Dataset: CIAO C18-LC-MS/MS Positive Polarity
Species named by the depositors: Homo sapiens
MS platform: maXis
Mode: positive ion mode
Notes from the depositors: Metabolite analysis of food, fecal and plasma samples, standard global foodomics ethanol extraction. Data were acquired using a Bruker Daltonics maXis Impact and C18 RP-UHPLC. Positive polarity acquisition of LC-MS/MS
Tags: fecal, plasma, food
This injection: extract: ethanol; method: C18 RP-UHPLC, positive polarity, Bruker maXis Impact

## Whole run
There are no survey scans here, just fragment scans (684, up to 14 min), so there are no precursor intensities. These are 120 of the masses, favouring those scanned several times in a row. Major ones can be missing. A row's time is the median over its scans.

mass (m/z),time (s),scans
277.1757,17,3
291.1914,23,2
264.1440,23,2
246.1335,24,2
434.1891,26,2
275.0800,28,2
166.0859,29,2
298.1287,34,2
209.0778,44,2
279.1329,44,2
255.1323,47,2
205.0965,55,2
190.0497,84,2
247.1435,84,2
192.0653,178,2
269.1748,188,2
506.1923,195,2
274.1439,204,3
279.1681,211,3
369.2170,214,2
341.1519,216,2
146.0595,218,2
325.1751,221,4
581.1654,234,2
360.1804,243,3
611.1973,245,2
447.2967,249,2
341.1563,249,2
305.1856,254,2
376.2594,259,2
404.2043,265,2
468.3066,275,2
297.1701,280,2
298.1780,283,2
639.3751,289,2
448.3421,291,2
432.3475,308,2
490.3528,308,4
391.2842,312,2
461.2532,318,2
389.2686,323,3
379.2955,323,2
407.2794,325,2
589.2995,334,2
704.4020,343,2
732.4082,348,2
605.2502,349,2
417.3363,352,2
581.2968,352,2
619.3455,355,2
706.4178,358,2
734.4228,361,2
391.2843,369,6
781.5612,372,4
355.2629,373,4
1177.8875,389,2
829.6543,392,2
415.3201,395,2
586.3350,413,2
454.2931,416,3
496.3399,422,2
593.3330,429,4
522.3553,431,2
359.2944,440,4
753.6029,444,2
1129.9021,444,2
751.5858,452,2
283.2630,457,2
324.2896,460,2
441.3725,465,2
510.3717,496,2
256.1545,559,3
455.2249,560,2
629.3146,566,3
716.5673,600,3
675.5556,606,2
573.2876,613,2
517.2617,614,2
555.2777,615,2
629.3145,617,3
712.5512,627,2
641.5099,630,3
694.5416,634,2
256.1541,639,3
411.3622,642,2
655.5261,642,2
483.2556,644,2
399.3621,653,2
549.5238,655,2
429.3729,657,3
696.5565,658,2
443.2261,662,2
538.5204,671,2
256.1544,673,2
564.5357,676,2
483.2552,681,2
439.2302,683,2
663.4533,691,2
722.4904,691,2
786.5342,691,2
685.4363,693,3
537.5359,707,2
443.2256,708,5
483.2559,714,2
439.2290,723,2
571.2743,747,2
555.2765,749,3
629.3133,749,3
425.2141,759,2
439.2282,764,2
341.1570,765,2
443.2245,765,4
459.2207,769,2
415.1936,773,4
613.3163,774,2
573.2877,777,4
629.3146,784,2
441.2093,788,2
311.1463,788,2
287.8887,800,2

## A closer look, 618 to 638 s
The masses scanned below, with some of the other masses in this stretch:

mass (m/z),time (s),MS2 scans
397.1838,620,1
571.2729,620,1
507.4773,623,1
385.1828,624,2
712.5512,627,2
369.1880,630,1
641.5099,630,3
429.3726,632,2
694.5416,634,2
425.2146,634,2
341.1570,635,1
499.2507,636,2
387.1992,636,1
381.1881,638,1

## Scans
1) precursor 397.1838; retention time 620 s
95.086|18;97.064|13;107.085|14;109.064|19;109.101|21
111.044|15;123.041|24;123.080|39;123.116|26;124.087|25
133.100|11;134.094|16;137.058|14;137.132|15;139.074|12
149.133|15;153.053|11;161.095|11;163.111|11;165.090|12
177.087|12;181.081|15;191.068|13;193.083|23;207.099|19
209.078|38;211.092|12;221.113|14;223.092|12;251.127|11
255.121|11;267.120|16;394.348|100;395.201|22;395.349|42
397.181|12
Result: Fragments with one fitting formula: 163.111 C11H15O+, 137.132 C10H17+, 133.100 C10H13+, 109.101 C8H13+, 109.064 C7H9O+, 107.085 C8H11+, 97.064 C6H9O+, 95.086 C7H11+.

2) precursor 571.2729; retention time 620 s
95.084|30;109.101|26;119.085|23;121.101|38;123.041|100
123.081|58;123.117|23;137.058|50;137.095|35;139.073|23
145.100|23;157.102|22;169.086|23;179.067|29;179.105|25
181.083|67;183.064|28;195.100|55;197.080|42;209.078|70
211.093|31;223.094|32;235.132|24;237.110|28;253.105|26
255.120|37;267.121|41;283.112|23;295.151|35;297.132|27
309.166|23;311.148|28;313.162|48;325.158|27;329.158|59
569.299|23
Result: Fragments with one fitting formula: 169.086 C9H13O3+, 145.100 C11H13+, 123.117 C9H15+, 119.085 C9H11+, 109.101 C8H13+.

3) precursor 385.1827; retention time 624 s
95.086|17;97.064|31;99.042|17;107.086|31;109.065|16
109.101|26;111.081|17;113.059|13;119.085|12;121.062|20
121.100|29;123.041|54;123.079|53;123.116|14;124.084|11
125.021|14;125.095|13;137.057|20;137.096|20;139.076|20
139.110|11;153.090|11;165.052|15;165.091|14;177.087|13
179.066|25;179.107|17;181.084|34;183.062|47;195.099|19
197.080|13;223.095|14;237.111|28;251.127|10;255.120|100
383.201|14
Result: Fragments with one fitting formula: 137.096 C9H13O+, 125.095 C8H13O+, 119.085 C9H11+, 113.059 C6H9O2+, 111.081 C7H11O+, 109.101 C8H13+, 107.086 C8H11+, 97.064 C6H9O+, 95.086 C7H11+.

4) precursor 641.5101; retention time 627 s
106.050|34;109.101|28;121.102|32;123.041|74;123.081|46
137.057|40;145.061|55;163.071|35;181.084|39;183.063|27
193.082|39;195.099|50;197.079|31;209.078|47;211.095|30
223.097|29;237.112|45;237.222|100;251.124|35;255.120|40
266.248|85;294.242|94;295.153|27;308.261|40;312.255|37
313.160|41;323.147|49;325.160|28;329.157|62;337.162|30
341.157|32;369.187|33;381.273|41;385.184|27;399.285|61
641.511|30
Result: The ion is C36H69N2O7+.

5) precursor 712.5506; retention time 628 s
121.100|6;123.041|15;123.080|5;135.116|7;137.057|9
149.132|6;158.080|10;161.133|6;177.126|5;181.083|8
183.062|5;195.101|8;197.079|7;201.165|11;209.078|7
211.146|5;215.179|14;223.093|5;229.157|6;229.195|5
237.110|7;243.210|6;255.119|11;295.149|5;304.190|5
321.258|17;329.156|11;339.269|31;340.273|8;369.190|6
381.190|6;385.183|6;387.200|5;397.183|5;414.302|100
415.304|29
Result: C44H74NO6+; most likely C44H73NO6 as [M+H]+. No structure assigned.

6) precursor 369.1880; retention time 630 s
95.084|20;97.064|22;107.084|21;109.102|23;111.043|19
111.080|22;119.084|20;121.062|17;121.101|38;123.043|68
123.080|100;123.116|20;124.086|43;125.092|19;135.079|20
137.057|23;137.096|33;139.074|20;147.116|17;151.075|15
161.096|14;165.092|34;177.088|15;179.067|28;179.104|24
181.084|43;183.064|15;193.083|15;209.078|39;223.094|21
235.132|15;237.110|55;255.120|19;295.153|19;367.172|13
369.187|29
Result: Best ion formula, uncertain: C17H30NaO7+. Another ion of the same compound would help confirm this. Confidence 0.68.
Annotated peaks: 369.187 C17H30NaO7+ (precursor) | 295.153 C16H23O5+ | 237.110 C11H18NaO4+ loss of C6H12O3 | 235.132 C14H19O3+ | 223.094 C10H16NaO4+ loss of C7H14O3 | 193.083 C9H14NaO3+ loss of C8H16O4 | 181.084 C8H14NaO3+ loss of C9H16O4 | 179.104 C9H16NaO2+ loss of C8H14O5 | 179.067 C8H12NaO3+ loss of C9H18O4 | 177.088 C9H14NaO2+ loss of C8H16O5 | 161.096 C11H13O+ | 151.075 C9H11O2+ | 147.116 C11H15+ | 139.074 C8H11O2+ | 137.096 C9H13O+ | 123.116 C9H15+ | 121.062 C6H10NaO+ | 119.084 C9H11+ | 111.080 C7H11O+ | 111.043 C6H7O2+ | 97.064 C6H9O+ | 95.084 C7H11+

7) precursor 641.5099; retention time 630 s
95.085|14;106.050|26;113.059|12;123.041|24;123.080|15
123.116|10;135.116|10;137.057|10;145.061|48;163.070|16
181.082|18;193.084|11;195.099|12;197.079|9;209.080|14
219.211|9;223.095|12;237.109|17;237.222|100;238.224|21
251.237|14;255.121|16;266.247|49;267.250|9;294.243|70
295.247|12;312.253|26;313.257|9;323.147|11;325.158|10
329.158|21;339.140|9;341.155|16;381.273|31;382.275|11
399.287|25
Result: The ion is C36H69N2O7+. Confidence 0.99.
Annotated peaks: 381.273 C21H37N2O4+ | 329.158 C16H25O7+ | 323.147 C17H23O6+ | 312.253 C18H34NO3+ | 294.243 C18H32NO2+ | 266.247 C17H32NO+ | 251.237 C17H31O+ | 223.095 C12H15O4+ | 163.070 C5H11N2O4+ | 145.061 C5H9N2O3+ | 135.116 C10H15+ | 123.116 C9H15+ | 113.059 C6H9O2+ | 106.050 C3H8NO3+ | 95.085 C7H11+

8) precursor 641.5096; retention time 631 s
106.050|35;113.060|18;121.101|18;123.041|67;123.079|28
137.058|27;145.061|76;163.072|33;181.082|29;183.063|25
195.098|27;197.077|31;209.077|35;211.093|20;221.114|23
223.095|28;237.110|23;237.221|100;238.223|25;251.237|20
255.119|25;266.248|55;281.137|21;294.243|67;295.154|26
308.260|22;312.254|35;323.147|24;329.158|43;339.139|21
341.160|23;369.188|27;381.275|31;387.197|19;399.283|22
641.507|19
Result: C36H69N2O7+; most likely C36H68N2O7 as [M+H]+. No structure assigned.

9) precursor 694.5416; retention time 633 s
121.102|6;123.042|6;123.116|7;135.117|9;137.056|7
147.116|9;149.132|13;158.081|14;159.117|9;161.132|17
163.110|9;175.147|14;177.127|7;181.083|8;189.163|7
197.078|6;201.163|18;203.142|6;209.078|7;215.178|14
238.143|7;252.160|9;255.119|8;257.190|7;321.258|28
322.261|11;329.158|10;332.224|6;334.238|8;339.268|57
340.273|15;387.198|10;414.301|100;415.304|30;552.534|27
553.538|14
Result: Fragments with one fitting formula: 161.132 C12H17+, 158.081 C7H12NO3+, 149.132 C11H17+, 147.116 C11H15+, 135.117 C10H15+, 123.116 C9H15+.

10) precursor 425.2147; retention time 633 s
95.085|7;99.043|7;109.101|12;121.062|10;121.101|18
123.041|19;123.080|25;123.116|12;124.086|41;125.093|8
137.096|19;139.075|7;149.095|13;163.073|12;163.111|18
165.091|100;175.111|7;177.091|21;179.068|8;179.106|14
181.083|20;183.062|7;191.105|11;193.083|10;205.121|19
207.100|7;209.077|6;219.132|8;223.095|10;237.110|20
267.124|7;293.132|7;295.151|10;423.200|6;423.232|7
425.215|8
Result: C20H34NaO8+; most likely C20H34O8 as [M+Na]+. No structure assigned. This scan alone may not settle the call. Confidence 0.85.
Annotated peaks: 425.215 C20H34NaO8+ (precursor) | 295.151 C14H24NaO5+ loss of C6H10O3 | 237.110 C11H18NaO4+ loss of C9H16O4 | 223.095 C12H15O4+ | 207.100 C12H15O3+ | 205.121 C13H17O2+ | 193.083 C9H14NaO3+ | 191.105 C12H15O2+ | 183.062 C7H12NaO4+ | 181.083 C8H14NaO3+ | 179.106 C11H15O2+ | 179.068 C8H12NaO3+ | 177.091 C11H13O2+ | 175.111 C12H15O+ | 165.091 C10H13O2+ | 163.111 C11H15O+ | 163.073 C8H12NaO2+ | 149.095 C10H13O+ | 139.075 C8H11O2+ | 137.096 C9H13O+ | 125.093 C6H14NaO+ | 123.116 C9H15+ | 121.062 C6H10NaO+ | 109.101 C8H13+ | 99.043 C5H7O2+ | 95.085 C7H11+

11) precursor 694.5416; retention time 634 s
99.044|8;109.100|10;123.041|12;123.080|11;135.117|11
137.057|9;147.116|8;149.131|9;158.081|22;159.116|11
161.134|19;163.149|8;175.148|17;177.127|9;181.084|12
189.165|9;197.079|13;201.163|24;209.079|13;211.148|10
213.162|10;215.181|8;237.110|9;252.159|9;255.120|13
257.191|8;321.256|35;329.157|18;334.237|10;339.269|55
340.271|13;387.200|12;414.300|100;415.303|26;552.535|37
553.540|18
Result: Tentatively CCCCCC=CCC=CCCCCCCCC(=O)OC1CCC2(C)C(CCC3C2CC(O)C2(C)C(C(C)CCC(=O)NCC(=O)O)CCC32)C1 or a related isomer (C44H73NO6, [M+H-H2O]+). Confidence 0.52.
Annotated peaks: 414.300 C26H40NO3+ | 334.237 C20H32NO3+ | 321.256 C24H33+ | 252.159 C14H22NO3+ | 201.163 C15H21+ | 181.084 C10H13O3+ | 177.127 C12H17O+ | 175.148 C13H19+ | 159.116 C12H15+ | 158.081 C7H12NO3+ | 147.116 C11H15+ | 135.117 C10H15+ | 109.100 C8H13+ | 99.044 C5H7O2+

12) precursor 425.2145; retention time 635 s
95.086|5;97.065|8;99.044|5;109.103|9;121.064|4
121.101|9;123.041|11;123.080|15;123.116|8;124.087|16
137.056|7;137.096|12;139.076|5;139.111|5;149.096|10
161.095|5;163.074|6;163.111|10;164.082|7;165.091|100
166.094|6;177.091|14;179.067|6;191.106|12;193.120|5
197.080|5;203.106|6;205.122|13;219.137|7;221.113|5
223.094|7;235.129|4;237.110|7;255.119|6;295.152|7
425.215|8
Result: C20H34NaO8+; most likely C20H34O8 as [M+Na]+. No structure assigned. This scan alone may not settle the call. Confidence 0.84.
Annotated peaks: 425.215 C20H34NaO8+ (precursor) | 295.152 C16H23O5+ | 255.119 C11H20NaO5+ loss of C9H14O3 | 237.110 C11H18NaO4+ loss of C9H16O4 | 221.113 C11H18NaO3+ | 219.137 C14H19O2+ | 205.122 C13H17O2+ | 203.106 C13H15O2+ | 197.080 C10H13O4+ | 193.120 C10H18NaO2+ | 191.106 C12H15O2+ | 179.067 C8H12NaO3+ | 177.091 C11H13O2+ | 165.091 C10H13O2+ | 163.111 C11H15O+ | 161.095 C11H13O+ | 149.096 C10H13O+ | 139.111 C9H15O+ | 139.076 C8H11O2+ | 137.096 C9H13O+ | 123.116 C9H15+ | 121.064 C8H9O+ | 99.044 C5H7O2+ | 97.065 C6H9O+ | 95.086 C7H11+

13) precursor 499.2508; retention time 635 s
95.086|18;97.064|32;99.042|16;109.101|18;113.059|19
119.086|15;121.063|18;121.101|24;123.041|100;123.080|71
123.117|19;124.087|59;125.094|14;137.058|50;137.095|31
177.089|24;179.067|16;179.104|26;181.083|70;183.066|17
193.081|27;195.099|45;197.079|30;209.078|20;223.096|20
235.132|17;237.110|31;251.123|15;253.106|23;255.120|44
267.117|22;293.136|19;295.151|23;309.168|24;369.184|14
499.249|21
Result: Best ion formula, uncertain: C23H40NaO10+. Confidence 0.56.
Annotated peaks: 499.249 C23H40NaO10+ (precursor) | 309.168 C17H25O5+ | 295.151 C14H24NaO5+ | 293.136 C14H22NaO5+ | 255.120 C11H20NaO5+ | 253.106 C13H17O5+ | 237.110 C11H18NaO4+ | 235.132 C14H19O3+ | 223.096 C12H15O4+ | 195.099 C9H16NaO3+ | 181.083 C8H14NaO3+ | 179.104 C9H16NaO2+ | 179.067 C8H12NaO3+ | 137.095 C9H13O+ | 125.094 C6H14NaO+ | 123.117 C9H15+ | 121.063 C6H10NaO+ | 119.086 C9H11+ | 113.059 C6H9O2+ | 109.101 C8H13+ | 97.064 C6H9O+

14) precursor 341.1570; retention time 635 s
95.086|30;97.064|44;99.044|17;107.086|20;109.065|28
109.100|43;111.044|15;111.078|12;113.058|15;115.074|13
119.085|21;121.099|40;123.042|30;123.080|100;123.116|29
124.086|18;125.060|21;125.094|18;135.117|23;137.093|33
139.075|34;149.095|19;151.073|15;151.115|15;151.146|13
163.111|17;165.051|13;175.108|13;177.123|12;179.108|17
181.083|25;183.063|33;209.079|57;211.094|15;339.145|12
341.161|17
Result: Best ion formula, uncertain: C15H26NaO7+. Another ion of the same compound would help confirm this. Confidence 0.53.
Annotated peaks: 211.094 C9H16NaO4+ loss of C6H10O3 | 183.063 C7H12NaO4+ loss of C8H14O3 | 181.083 C8H14NaO3+ loss of C7H12O4 | 175.108 C10H16NaO+ loss of C5H10O6 | 165.051 C7H10NaO3+ loss of C8H16O4 | 163.111 C11H15O+ | 151.073 C7H12NaO2+ loss of C8H14O5 | 149.095 C10H13O+ | 139.075 C8H11O2+ | 137.093 C7H14NaO+ | 135.117 C10H15+ | 125.094 C6H14NaO+ | 125.060 C7H9O2+ | 123.116 C9H15+ | 119.085 C9H11+ | 115.074 C6H11O2+ | 113.058 C4H10NaO2+ | 111.078 C5H12NaO+ | 111.044 C6H7O2+ | 109.100 C8H13+ | 109.065 C7H9O+ | 107.086 C8H11+ | 99.044 C5H7O2+ | 97.064 C6H9O+ | 95.086 C7H11+

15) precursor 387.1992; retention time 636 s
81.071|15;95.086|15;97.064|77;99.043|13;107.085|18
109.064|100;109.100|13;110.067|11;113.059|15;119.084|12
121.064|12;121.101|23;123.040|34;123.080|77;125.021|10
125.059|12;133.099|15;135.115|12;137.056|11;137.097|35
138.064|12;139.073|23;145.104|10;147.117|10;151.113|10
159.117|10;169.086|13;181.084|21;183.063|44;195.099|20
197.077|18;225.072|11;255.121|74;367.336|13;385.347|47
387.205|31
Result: Best ion formula, uncertain: C17H32NaO8+. This scan alone may not settle the call. Confidence 0.73.
Annotated peaks: 225.072 C9H14NaO5+ loss of C8H18O3 | 195.099 C9H16NaO3+ loss of C8H16O5 | 183.063 C7H12NaO4+ | 181.084 C10H13O3+ | 169.086 C9H13O3+ | 159.117 C12H15+ | 139.073 C6H12NaO2+ | 125.059 C7H9O2+ | 125.021 C4H6NaO3+ | 121.064 C8H9O+ | 119.084 C9H11+ | 113.059 C6H9O2+ | 109.100 C8H13+ | 109.064 C7H9O+ | 107.085 C8H11+ | 99.043 C5H7O2+ | 97.064 C6H9O+

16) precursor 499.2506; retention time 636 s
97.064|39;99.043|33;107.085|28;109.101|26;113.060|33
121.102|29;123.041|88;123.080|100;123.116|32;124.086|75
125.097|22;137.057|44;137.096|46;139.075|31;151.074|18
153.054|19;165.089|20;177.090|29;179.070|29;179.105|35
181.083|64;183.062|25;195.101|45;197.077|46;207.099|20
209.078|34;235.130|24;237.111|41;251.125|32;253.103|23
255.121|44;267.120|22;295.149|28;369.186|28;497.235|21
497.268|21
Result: Best ion formula, uncertain: C23H40NaO10+. Confidence 0.56.
Annotated peaks: 267.120 C12H20NaO5+ | 255.121 C13H19O5+ | 253.103 C11H18NaO5+ | 251.125 C12H20NaO4+ | 237.111 C13H17O4+ | 235.130 C12H20NaO3+ | 207.099 C10H16NaO3+ | 197.077 C8H14NaO4+ | 195.101 C11H15O3+ | 183.062 C7H12NaO4+ | 181.083 C8H14NaO3+ | 179.105 C11H15O2+ | 179.070 C10H11O3+ | 177.090 C11H13O2+ | 165.089 C8H14NaO2+ | 153.054 C8H9O3+ | 139.075 C8H11O2+ | 137.096 C9H13O+ | 125.097 C8H13O+ | 123.116 C9H15+ | 109.101 C8H13+ | 107.085 C8H11+ | 99.043 C5H7O2+ | 97.064 C6H9O+

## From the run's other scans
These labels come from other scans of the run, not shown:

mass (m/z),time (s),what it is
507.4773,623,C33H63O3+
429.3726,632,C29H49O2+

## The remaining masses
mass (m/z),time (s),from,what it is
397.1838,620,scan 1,unassigned
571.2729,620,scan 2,unassigned
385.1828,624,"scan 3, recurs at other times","unassigned (perhaps background, or a peak's tail)"
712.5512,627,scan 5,probably C44H73NO6 [M+H]+
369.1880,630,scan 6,tentatively C17H30NaO7+
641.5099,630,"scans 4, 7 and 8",probably C36H68N2O7 [M+H]+
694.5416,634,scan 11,"tentatively CCCCCC=CCC=CCCCCCCCC(=O)OC1CCC2(C)C(CCC3C2CC(O)C2(C)C(C(C)CCC(=O)NCC(=O)O)CCC32)C1 or an isomer, C44H73NO6 [M+H-H2O]+"
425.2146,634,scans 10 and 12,probably C20H34O8 [M+Na]+
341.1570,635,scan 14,tentatively C15H26NaO7+
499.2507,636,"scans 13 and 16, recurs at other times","tentatively C23H40NaO10+ (perhaps background, or a peak's tail)"
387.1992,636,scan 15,tentatively C17H32NaO8+
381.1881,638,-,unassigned